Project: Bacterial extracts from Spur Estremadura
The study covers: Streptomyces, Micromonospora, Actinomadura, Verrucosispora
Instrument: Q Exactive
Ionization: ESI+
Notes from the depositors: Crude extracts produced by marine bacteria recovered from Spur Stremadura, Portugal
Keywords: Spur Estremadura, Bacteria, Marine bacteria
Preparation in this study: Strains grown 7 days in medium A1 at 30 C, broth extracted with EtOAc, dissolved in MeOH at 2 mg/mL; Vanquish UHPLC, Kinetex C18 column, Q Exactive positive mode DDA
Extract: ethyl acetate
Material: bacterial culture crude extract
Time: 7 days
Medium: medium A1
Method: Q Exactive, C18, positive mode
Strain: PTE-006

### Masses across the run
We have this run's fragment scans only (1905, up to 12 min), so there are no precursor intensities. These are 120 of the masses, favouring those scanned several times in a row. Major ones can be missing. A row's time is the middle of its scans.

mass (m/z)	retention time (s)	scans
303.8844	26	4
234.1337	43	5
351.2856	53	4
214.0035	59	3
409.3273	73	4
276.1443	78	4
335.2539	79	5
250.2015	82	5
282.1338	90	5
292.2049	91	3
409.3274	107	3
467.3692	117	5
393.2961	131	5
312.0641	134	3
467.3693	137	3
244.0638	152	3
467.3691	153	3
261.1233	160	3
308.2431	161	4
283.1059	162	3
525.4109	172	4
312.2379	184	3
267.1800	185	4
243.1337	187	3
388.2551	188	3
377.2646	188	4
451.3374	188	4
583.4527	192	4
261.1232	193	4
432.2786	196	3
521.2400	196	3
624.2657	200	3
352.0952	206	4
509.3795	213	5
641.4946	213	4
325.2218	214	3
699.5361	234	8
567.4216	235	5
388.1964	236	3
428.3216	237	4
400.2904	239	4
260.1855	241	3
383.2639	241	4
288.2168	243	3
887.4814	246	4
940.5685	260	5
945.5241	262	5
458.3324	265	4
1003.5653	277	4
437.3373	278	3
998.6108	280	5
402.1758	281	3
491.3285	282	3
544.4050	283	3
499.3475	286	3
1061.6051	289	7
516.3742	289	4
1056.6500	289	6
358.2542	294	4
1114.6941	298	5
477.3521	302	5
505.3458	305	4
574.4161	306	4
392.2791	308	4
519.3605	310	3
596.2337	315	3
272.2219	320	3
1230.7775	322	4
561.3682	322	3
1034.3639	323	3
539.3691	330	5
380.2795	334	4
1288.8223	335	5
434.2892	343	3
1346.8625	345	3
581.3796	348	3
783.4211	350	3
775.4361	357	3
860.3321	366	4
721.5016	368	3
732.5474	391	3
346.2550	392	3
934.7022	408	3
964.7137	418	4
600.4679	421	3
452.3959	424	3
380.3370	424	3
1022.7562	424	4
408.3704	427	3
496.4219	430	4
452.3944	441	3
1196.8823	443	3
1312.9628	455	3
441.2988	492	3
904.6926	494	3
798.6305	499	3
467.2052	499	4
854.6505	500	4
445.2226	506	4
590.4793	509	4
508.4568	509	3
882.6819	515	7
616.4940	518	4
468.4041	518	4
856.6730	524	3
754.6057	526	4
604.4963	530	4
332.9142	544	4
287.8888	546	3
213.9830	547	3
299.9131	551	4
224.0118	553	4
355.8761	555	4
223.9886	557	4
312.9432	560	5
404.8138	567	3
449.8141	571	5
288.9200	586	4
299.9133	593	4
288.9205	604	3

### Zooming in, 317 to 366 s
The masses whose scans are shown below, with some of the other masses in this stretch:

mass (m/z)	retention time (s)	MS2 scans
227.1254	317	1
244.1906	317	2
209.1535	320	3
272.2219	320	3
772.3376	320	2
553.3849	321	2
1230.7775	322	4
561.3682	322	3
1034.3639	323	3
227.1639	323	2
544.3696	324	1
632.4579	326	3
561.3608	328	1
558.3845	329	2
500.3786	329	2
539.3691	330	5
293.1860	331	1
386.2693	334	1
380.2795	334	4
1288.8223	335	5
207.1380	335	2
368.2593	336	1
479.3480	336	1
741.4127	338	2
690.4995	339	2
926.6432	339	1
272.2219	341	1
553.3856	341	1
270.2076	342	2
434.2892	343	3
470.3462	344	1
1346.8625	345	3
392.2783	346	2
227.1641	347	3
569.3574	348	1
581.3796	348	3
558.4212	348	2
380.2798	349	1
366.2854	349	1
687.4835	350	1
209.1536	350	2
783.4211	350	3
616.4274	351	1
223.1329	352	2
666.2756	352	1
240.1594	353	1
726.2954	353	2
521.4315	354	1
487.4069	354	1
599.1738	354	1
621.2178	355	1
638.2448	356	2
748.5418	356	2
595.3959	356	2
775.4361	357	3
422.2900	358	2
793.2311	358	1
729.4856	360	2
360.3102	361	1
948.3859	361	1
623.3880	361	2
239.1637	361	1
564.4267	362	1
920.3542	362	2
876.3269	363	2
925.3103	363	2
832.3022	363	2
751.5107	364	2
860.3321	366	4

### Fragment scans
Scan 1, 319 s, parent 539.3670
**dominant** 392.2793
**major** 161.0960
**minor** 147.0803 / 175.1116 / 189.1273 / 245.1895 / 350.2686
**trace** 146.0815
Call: Ranked ion formulas (unconfirmed): C29H51N2O7+ 0.14.

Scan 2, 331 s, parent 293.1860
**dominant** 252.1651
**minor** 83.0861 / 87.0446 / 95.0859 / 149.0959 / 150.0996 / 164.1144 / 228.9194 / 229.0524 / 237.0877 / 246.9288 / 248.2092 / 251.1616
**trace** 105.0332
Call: Ion formula probably C16H25N2O3+. Some main peaks are unassigned, so the spectrum may be mixed.

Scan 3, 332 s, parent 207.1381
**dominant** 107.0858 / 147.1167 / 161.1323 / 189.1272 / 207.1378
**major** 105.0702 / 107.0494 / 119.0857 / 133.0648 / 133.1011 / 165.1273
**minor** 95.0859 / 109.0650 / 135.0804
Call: Ion formula C13H19O2+; adduct and structure open.
Peak assignments:
207.1378: precursor
189.1272: C13H17O+ loss of H2O
165.1273: C11H17O+ loss of C2H2O
161.1323: C12H17+ loss of CH2O2
147.1167: C11H15+ loss of C2H4O2
135.0804: C9H11O+ loss of C4H8O
133.1011: C10H13+ loss of C3H6O2
133.0648: C9H9O+ loss of C4H10O
119.0857: C9H11+ loss of C4H8O2
109.0650: C7H9O+ loss of C6H10O
107.0858: C8H11+
107.0494: C7H7O+
105.0702: C8H9+
95.0859: C7H11+

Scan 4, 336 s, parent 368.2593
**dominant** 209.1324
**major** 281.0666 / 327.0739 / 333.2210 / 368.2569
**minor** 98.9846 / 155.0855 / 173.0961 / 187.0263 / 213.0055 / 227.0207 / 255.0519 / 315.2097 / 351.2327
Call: Ion formula probably C24H34NO2+. Another ion of the same compound would help confirm this.
Peak assignments:
368.2569: precursor
351.2327: C24H31O2+ loss of NH3
333.2210: C24H29O+ loss of H2O + NH3
209.1324: C16H17+
173.0961: C12H13O+
155.0855: C12H11+

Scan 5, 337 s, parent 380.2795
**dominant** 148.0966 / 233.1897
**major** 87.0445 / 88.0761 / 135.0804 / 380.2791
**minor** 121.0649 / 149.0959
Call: Ion formula probably C22H38NO4+.
Peak assignments:
380.2791: precursor
233.1897: C16H25O+
149.0959: C10H13O+
148.0966: C6H14NO3+
135.0804: C9H11O+
121.0649: C8H9O+
88.0761: C4H10NO+
87.0445: C4H7O2+

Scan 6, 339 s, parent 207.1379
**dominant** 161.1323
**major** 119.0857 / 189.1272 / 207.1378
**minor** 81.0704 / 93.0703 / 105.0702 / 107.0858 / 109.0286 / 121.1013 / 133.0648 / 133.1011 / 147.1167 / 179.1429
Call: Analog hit: 5-(6-Methyl-6-hydroxyheptyl)furan-2(5H)-one | CC(C)(O)CCCCCC1C=CC(=O)O1 | [M+H-H2O]+ | delta +12.0000 | +C. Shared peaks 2, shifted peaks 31. That gives C13H19O2+. The link is tentative.
Peak assignments:
207.1378: precursor
189.1272: C13H17O+ loss of H2O
161.1323: C12H17+ loss of CH2O2
147.1167: C11H15+ loss of C2H4O2
133.1011: C10H13+ loss of C3H6O2
133.0648: C9H9O+ loss of C4H10O
121.1013: C9H13+ loss of C4H6O2
119.0857: C9H11+ loss of C4H8O2
109.0286: C6H5O2+ loss of C7H14
107.0858: C8H11+
105.0702: C8H9+
93.0703: C7H9+
81.0704: C6H9+

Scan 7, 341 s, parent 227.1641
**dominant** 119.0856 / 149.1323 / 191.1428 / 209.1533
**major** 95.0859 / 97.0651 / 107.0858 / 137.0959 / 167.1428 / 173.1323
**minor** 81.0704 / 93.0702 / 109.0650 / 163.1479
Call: Ion formula C13H23O3+; adduct and structure open.
Peak assignments:
209.1533: C13H21O2+ loss of H2O
191.1428: C13H19O+ loss of 2 H2O
173.1323: C13H17+ loss of 3 H2O
167.1428: C11H19O+ loss of C2H4O2
163.1479: C12H19+ loss of CH2O2 + H2O
149.1323: C11H17+ loss of C2H6O3
137.0959: C9H13O+ loss of C4H10O2
119.0856: C9H11+
109.0650: C7H9O+
107.0858: C8H11+
97.0651: C6H9O+
95.0859: C7H11+
93.0702: C7H9+
81.0704: C6H9+

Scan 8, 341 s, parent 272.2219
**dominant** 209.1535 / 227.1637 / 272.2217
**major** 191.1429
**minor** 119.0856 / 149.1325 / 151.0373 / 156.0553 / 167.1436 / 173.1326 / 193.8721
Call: C15H30NO3+; most likely C15H26O3 as [M+NH4]+. No structure assigned.
Peak assignments:
272.2217: precursor
227.1637: C13H23O3+ loss of C2H7N
209.1535: C13H21O2+
191.1429: C13H19O+
173.1326: C13H17+
167.1436: C11H19O+
149.1325: C11H17+
119.0856: C9H11+

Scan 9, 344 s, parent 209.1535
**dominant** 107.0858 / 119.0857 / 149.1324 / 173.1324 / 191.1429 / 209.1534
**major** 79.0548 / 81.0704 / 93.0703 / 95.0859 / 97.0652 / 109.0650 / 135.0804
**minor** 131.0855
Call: Ion formula C13H21O2+; adduct and structure open.
Peak assignments:
209.1534: precursor
191.1429: C13H19O+ loss of H2O
173.1324: C13H17+ loss of 2 H2O
149.1324: C11H17+ loss of C2H4O2
135.0804: C9H11O+ loss of C4H10O
131.0855: C10H11+
119.0857: C9H11+ loss of C4H10O2
109.0650: C7H9O+
107.0858: C8H11+
97.0652: C6H9O+
95.0859: C7H11+
93.0703: C7H9+
81.0704: C6H9+
79.0548: C6H7+

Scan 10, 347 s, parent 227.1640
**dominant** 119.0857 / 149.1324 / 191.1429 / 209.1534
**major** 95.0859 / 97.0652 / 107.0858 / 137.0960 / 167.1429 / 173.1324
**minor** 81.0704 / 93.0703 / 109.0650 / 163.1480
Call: Ion formula C13H23O3+; adduct and structure open.
Peak assignments:
209.1534: C13H21O2+ loss of H2O
191.1429: C13H19O+ loss of 2 H2O
173.1324: C13H17+ loss of 3 H2O
167.1429: C11H19O+ loss of C2H4O2
163.1480: C12H19+ loss of CH2O2 + H2O
149.1324: C11H17+ loss of C2H6O3
137.0960: C9H13O+ loss of C4H10O2
119.0857: C9H11+
109.0650: C7H9O+
107.0858: C8H11+
97.0652: C6H9O+
95.0859: C7H11+
93.0703: C7H9+
81.0704: C6H9+

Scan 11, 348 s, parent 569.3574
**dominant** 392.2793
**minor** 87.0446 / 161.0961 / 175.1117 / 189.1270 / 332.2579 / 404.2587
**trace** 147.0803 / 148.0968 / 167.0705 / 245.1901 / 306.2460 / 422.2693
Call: Low-mass fragments fit 87.0446 C4H7O2+. Ranked ion formulas (unconfirmed): C33H49N2O6+ 0.24.

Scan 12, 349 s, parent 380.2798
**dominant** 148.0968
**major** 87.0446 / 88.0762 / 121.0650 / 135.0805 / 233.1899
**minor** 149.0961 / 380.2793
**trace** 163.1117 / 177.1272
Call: Ion formula probably C22H38NO4+.
Peak assignments:
380.2793: precursor
233.1899: C16H25O+
177.1272: C12H17O+
163.1117: C11H15O+
149.0961: C10H13O+
148.0968: C6H14NO3+
135.0805: C9H11O+
121.0650: C8H9O+
88.0762: C4H10NO+
87.0446: C4H7O2+

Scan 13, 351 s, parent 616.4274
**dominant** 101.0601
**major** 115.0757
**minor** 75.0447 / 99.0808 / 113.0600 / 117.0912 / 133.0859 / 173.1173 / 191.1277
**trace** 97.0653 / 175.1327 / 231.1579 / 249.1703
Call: Low-mass fragments fit 173.1173 C9H17O3+, 133.0859 C6H13O3+, 117.0912 C6H13O2+, 115.0757 C6H11O2+, 113.0600 C6H9O2+, 101.0601 C5H9O2+, 99.0808 C6H11O+, 75.0447 C3H7O2+. Ranked ion formulas (unconfirmed): C29H62NO12+ 0.46.

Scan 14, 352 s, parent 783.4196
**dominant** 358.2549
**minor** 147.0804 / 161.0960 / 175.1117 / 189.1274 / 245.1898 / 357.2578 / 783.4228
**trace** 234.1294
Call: Ion formula probably C44H60N2NaO9+. Another ion of the same compound would help confirm this.
Peak assignments:
783.4228: precursor
358.2549: C26H32N+
357.2578: C27H33+
245.1898: C17H25O+
189.1274: C13H17O+
175.1117: C12H15O+
161.0960: C11H13O+
147.0804: C10H11O+

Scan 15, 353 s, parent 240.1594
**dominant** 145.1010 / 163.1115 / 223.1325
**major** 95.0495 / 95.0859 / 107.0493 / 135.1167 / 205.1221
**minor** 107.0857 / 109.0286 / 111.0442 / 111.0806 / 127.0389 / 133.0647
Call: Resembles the [M+CH3CN+H]+ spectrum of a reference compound (CCCCCCC(O)CC=CC(=O)O, m/z 242.1751); the precursor differs by -H2. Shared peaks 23, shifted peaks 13. Ion C13H22NO3+, neutral C11H18O3. Reads as two fewer hydrogens (one more ring or double bond). Treat the relationship as a lead only.
Peak assignments:
223.1325: C13H19O3+ loss of NH3
205.1221: C13H17O2+ loss of H2O + NH3
163.1115: C11H15O+ loss of C2H7NO2
145.1010: C11H13+
135.1167: C10H15+
111.0806: C7H11O+
111.0442: C6H7O2+
109.0286: C6H5O2+
107.0857: C8H11+
107.0493: C7H7O+
95.0859: C7H11+
95.0495: C6H7O+

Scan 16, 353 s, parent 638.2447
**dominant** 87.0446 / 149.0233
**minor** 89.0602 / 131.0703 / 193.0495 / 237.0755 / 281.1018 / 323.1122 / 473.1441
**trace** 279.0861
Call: C30H40NO14+; most likely C30H36O14 as [M+NH4]+. No structure assigned.
Ranked candidates for C30H36O14 [M+NH4]+:
CC(=O)OCCOCCOC(=O)c1ccccc1C(=O)OCCOCCOC(=O)c1ccccc1C(=O)OCCOCCO (in silico) 0.15
something else 0.85
Peak assignments:
473.1441: C24H25O10+
323.1122: C16H19O7+
281.1018: C14H17O6+
279.0861: C14H15O6+
237.0755: C12H13O5+
193.0495: C10H9O4+
149.0233: C8H5O3+
131.0703: C6H11O3+
89.0602: C4H9O2+
87.0446: C4H7O2+

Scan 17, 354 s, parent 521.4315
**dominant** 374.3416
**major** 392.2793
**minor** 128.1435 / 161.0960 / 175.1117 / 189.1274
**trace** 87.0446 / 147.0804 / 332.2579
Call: Ion formula probably C31H57N2O4+.
Peak assignments:
392.2793: C23H38NO4+
374.3416: C25H44NO+
189.1274: C13H17O+
175.1117: C12H15O+
161.0960: C11H13O+
147.0804: C10H11O+
128.1435: C8H18N+
87.0446: C4H7O2+

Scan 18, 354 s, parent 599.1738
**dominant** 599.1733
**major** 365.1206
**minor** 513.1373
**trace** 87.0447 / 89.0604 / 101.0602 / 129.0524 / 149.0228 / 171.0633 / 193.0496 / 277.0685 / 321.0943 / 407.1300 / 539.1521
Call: C28H32NaO13+; most likely C28H32O13 as [M+Na]+. No structure assigned. Class: Carboxylic acids and derivatives.
Ranked candidates for C28H32O13 [M+Na]+:
CC(=O)OCCOC(=O)c1ccccc1C(=O)OCCOCCOC(=O)c1ccccc1C(=O)OCCOCCO (in silico) 0.14
something else 0.86
Peak assignments:
599.1733: precursor
513.1373: C24H26NaO11+ loss of C4H6O2
407.1300: C27H19O4+
365.1206: C16H22NaO8+
321.0943: C14H18NaO7+
277.0685: C12H14NaO6+
193.0496: C10H9O4+
171.0633: C6H12NaO4+
149.0228: C8H5O3+
129.0524: C4H10NaO3+
87.0447: C4H7O2+

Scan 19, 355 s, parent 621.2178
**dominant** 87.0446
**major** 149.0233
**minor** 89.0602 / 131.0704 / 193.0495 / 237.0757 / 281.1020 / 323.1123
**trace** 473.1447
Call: Appears at about the same time as scan 16, and the two masses fit one molecule, C30H36O14, as [M+NH4]+ there and [M+H]+ here. The ion is then C30H37O14+.
Peak assignments:
323.1123: C16H19O7+
281.1020: C14H17O6+
237.0757: C12H13O5+
193.0495: C10H9O4+
149.0233: C8H5O3+
131.0704: C6H11O3+
89.0602: C4H9O2+
87.0446: C4H7O2+

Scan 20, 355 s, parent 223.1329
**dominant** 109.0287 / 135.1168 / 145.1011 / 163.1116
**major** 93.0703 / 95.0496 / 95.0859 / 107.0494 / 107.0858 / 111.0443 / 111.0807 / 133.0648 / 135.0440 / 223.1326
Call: Ion formula C13H19O3+; adduct and structure open.
Peak assignments:
223.1326: precursor
163.1116: C11H15O+ loss of C2H4O2
145.1011: C11H13+ loss of C2H6O3
135.1168: C10H15+ loss of C3H4O3
135.0440: C8H7O2+ loss of C5H12O
133.0648: C9H9O+ loss of C4H10O2
111.0807: C7H11O+
111.0443: C6H7O2+
109.0287: C6H5O2+
107.0858: C8H11+
107.0494: C7H7O+
95.0859: C7H11+
95.0496: C6H7O+
93.0703: C7H9+

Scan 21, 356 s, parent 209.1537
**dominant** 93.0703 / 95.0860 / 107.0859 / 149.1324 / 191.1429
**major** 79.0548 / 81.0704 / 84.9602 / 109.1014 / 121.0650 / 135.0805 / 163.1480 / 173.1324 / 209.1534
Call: Ion formula C13H21O2+; adduct and structure open.
Peak assignments:
209.1534: precursor
191.1429: C13H19O+ loss of H2O
173.1324: C13H17+ loss of 2 H2O
163.1480: C12H19+ loss of CH2O2
149.1324: C11H17+ loss of C2H4O2
135.0805: C9H11O+ loss of C4H10O
121.0650: C8H9O+ loss of C5H12O
109.1014: C8H13+
107.0859: C8H11+
95.0860: C7H11+
93.0703: C7H9+
81.0704: C6H9+
79.0548: C6H7+

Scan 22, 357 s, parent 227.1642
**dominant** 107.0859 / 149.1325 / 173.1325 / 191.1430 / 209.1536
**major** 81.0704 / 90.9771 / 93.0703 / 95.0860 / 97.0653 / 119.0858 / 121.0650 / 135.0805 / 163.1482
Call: Formula only (level 4): ion C13H23O3+; adduct uncertain.
Peak assignments:
209.1536: C13H21O2+ loss of H2O
191.1430: C13H19O+ loss of 2 H2O
173.1325: C13H17+ loss of 3 H2O
163.1482: C12H19+ loss of CH2O2 + H2O
149.1325: C11H17+ loss of C2H6O3
121.0650: C8H9O+
119.0858: C9H11+
107.0859: C8H11+
97.0653: C6H9O+
95.0860: C7H11+
93.0703: C7H9+
81.0704: C6H9+

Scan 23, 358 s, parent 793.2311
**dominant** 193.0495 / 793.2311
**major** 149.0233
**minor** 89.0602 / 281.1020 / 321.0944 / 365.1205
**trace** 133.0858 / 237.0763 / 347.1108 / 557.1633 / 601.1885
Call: C38H42NaO17+; most likely C38H42O17 as [M+Na]+. No structure assigned.
Peak assignments:
793.2311: precursor
557.1633: C26H30NaO12+
365.1205: C16H22NaO8+
321.0944: C14H18NaO7+
281.1020: C14H17O6+
237.0763: C12H13O5+
193.0495: C10H9O4+
149.0233: C8H5O3+
133.0858: C6H13O3+
89.0602: C4H9O2+

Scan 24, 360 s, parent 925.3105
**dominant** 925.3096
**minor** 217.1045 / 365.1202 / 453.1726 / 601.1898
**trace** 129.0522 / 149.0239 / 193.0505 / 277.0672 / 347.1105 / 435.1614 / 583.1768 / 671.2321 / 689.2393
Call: C44H54NaO20+; most likely C44H54O20 as [M+Na]+. No structure assigned. Class: Benzene and substituted derivatives.
Ranked candidates for C44H54O20 [M+Na]+:
O=C(OCCOCCO)c1ccccc1C(=O)OCCOCCOC(=O)c1ccccc1C(=O)OCCOCCOC(=O)c1ccccc1C(=O)OCCOCCOCCOCCO (in silico) 0.22
something else 0.78
Peak assignments:
925.3096: precursor
689.2393: C41H37O10+
601.1898: C28H34NaO13+
453.1726: C20H30NaO10+
365.1202: C16H22NaO8+
347.1105: C16H20NaO7+
217.1045: C8H18NaO5+
193.0505: C10H9O4+
149.0239: C8H5O3+
129.0522: C4H10NaO3+

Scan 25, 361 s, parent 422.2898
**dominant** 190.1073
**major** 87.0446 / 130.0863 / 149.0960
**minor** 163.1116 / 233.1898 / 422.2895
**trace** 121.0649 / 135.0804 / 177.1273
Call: Ion formula probably C24H40NO5+.
Peak assignments:
422.2895: precursor
233.1898: C16H25O+
190.1073: C8H16NO4+
177.1273: C12H17O+
163.1116: C11H15O+
149.0960: C10H13O+
130.0863: C6H12NO2+
121.0649: C8H9O+
87.0446: C4H7O2+

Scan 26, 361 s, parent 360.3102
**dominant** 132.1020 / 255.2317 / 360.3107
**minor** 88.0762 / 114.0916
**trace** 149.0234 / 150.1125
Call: Ion formula C20H42NO4+; adduct and structure open. Class: Fatty Acyls.
Peak assignments:
360.3107: precursor
255.2317: C16H31O2+
132.1020: C6H14NO2+
114.0916: C6H12NO+
88.0762: C4H10NO+

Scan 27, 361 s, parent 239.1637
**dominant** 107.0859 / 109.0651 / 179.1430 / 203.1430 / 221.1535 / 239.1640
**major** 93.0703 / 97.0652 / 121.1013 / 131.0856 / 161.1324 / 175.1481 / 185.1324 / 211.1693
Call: C14H23O3+; most likely C14H22O3 as [M+H]+. No structure assigned.
Peak assignments:
239.1640: precursor
221.1535: C14H21O2+ loss of H2O
211.1693: C13H23O2+ loss of CO
203.1430: C14H19O+ loss of 2 H2O
185.1324: C14H17+ loss of 3 H2O
179.1430: C12H19O+ loss of C2H4O2
175.1481: C13H19+ loss of CH2O2 + H2O
161.1324: C12H17+ loss of C2H6O3
131.0856: C10H11+
121.1013: C9H13+
109.0651: C7H9O+
107.0859: C8H11+
97.0652: C6H9O+
93.0703: C7H9+

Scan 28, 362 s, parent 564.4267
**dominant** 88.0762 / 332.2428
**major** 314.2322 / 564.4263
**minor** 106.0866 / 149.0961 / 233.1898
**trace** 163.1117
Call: Ranked ion formulas (unconfirmed): C33H58NO6+ 0.71. Assuming C33H58NO6+: fragments: 332.2428 C17H34NO5+, 314.2322 C17H32NO4+, 233.1898 C16H25O+, 163.1117 C11H15O+, 149.0961 C10H13O+.

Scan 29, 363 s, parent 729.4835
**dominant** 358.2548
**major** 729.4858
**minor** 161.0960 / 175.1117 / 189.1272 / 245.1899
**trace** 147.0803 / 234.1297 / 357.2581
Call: Ranked ion formulas (unconfirmed): C45H65N2O6+ 0.11.

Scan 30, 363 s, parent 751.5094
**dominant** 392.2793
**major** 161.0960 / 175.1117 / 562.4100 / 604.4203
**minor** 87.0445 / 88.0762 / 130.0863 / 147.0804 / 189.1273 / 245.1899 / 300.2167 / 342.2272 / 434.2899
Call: Low-mass fragments fit 130.0863 C6H12NO2+, 88.0762 C4H10NO+, 87.0445 C4H7O2+. Ranked ion formulas (unconfirmed): C41H71N2O10+ 0.34.

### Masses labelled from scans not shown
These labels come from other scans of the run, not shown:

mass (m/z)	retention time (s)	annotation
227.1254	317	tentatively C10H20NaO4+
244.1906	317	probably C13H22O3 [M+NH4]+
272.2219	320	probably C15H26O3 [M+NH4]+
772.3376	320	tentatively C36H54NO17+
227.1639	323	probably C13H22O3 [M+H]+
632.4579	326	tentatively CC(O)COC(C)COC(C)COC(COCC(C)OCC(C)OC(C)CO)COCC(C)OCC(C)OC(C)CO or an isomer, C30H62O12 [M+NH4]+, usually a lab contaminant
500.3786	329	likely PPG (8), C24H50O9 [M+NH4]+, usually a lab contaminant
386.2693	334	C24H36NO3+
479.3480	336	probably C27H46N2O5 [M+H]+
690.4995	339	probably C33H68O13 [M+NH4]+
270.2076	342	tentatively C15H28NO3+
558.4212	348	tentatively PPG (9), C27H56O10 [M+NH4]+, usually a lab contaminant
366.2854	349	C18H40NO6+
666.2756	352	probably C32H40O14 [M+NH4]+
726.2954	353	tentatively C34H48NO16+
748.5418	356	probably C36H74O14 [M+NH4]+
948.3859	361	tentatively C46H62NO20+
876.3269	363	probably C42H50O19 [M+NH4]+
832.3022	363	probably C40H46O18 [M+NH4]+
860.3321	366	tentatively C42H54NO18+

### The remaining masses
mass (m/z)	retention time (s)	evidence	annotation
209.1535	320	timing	probably [M+H-H2O]+ of the molecule that gives 227.1639 (C13H22O3)
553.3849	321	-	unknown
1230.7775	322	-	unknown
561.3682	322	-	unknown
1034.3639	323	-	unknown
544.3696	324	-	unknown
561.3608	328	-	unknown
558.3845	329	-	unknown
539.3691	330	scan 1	unknown
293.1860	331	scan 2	tentatively C16H25N2O3+ (the spectrum may be mixed)
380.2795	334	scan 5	tentatively C22H38NO4+
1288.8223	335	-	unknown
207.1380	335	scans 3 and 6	C13H19O2+
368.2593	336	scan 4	tentatively C24H34NO2+
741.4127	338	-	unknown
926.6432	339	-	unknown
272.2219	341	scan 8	probably C15H26O3 [M+NH4]+
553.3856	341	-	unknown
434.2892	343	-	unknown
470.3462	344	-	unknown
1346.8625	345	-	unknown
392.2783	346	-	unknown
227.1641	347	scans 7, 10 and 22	C13H23O3+
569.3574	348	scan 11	unknown
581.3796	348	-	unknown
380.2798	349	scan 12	tentatively C22H38NO4+
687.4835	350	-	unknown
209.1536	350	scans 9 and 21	C13H21O2+
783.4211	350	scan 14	tentatively C44H60N2NaO9+
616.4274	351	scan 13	unknown
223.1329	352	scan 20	C13H19O3+
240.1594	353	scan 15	probably C11H18O3 [M+CH3CN+H]+
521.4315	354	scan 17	tentatively C31H57N2O4+
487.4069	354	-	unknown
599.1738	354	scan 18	probably C28H32O13 [M+Na]+
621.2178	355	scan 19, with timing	probably [M+H]+ of the molecule that gives 638.2448 (C30H36O14)
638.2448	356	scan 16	probably C30H36O14 [M+NH4]+
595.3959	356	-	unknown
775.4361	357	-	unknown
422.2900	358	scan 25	tentatively C24H40NO5+
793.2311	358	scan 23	probably C38H42O17 [M+Na]+
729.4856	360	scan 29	unknown
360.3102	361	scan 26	C20H42NO4+
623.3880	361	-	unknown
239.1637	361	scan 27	probably C14H22O3 [M+H]+
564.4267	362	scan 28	unknown
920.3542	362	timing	probably [M+NH4]+ of the molecule that gives 925.3103 (C44H54O20)
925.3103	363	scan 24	probably C44H54O20 [M+Na]+
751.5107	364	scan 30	unknown

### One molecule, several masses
- At 323 s, 2 masses probably come from one molecule, C13H22O3: 227.1639 [M+H]+ and 209.1535 [M+H-H2O]+.
- At 356 s, 2 masses probably come from one molecule, C30H36O14: 638.2448 [M+NH4]+ and 621.2178 [M+H]+.
- At 363 s, 2 masses probably come from one molecule, C44H54O20: 925.3103 [M+Na]+ and 920.3542 [M+NH4]+.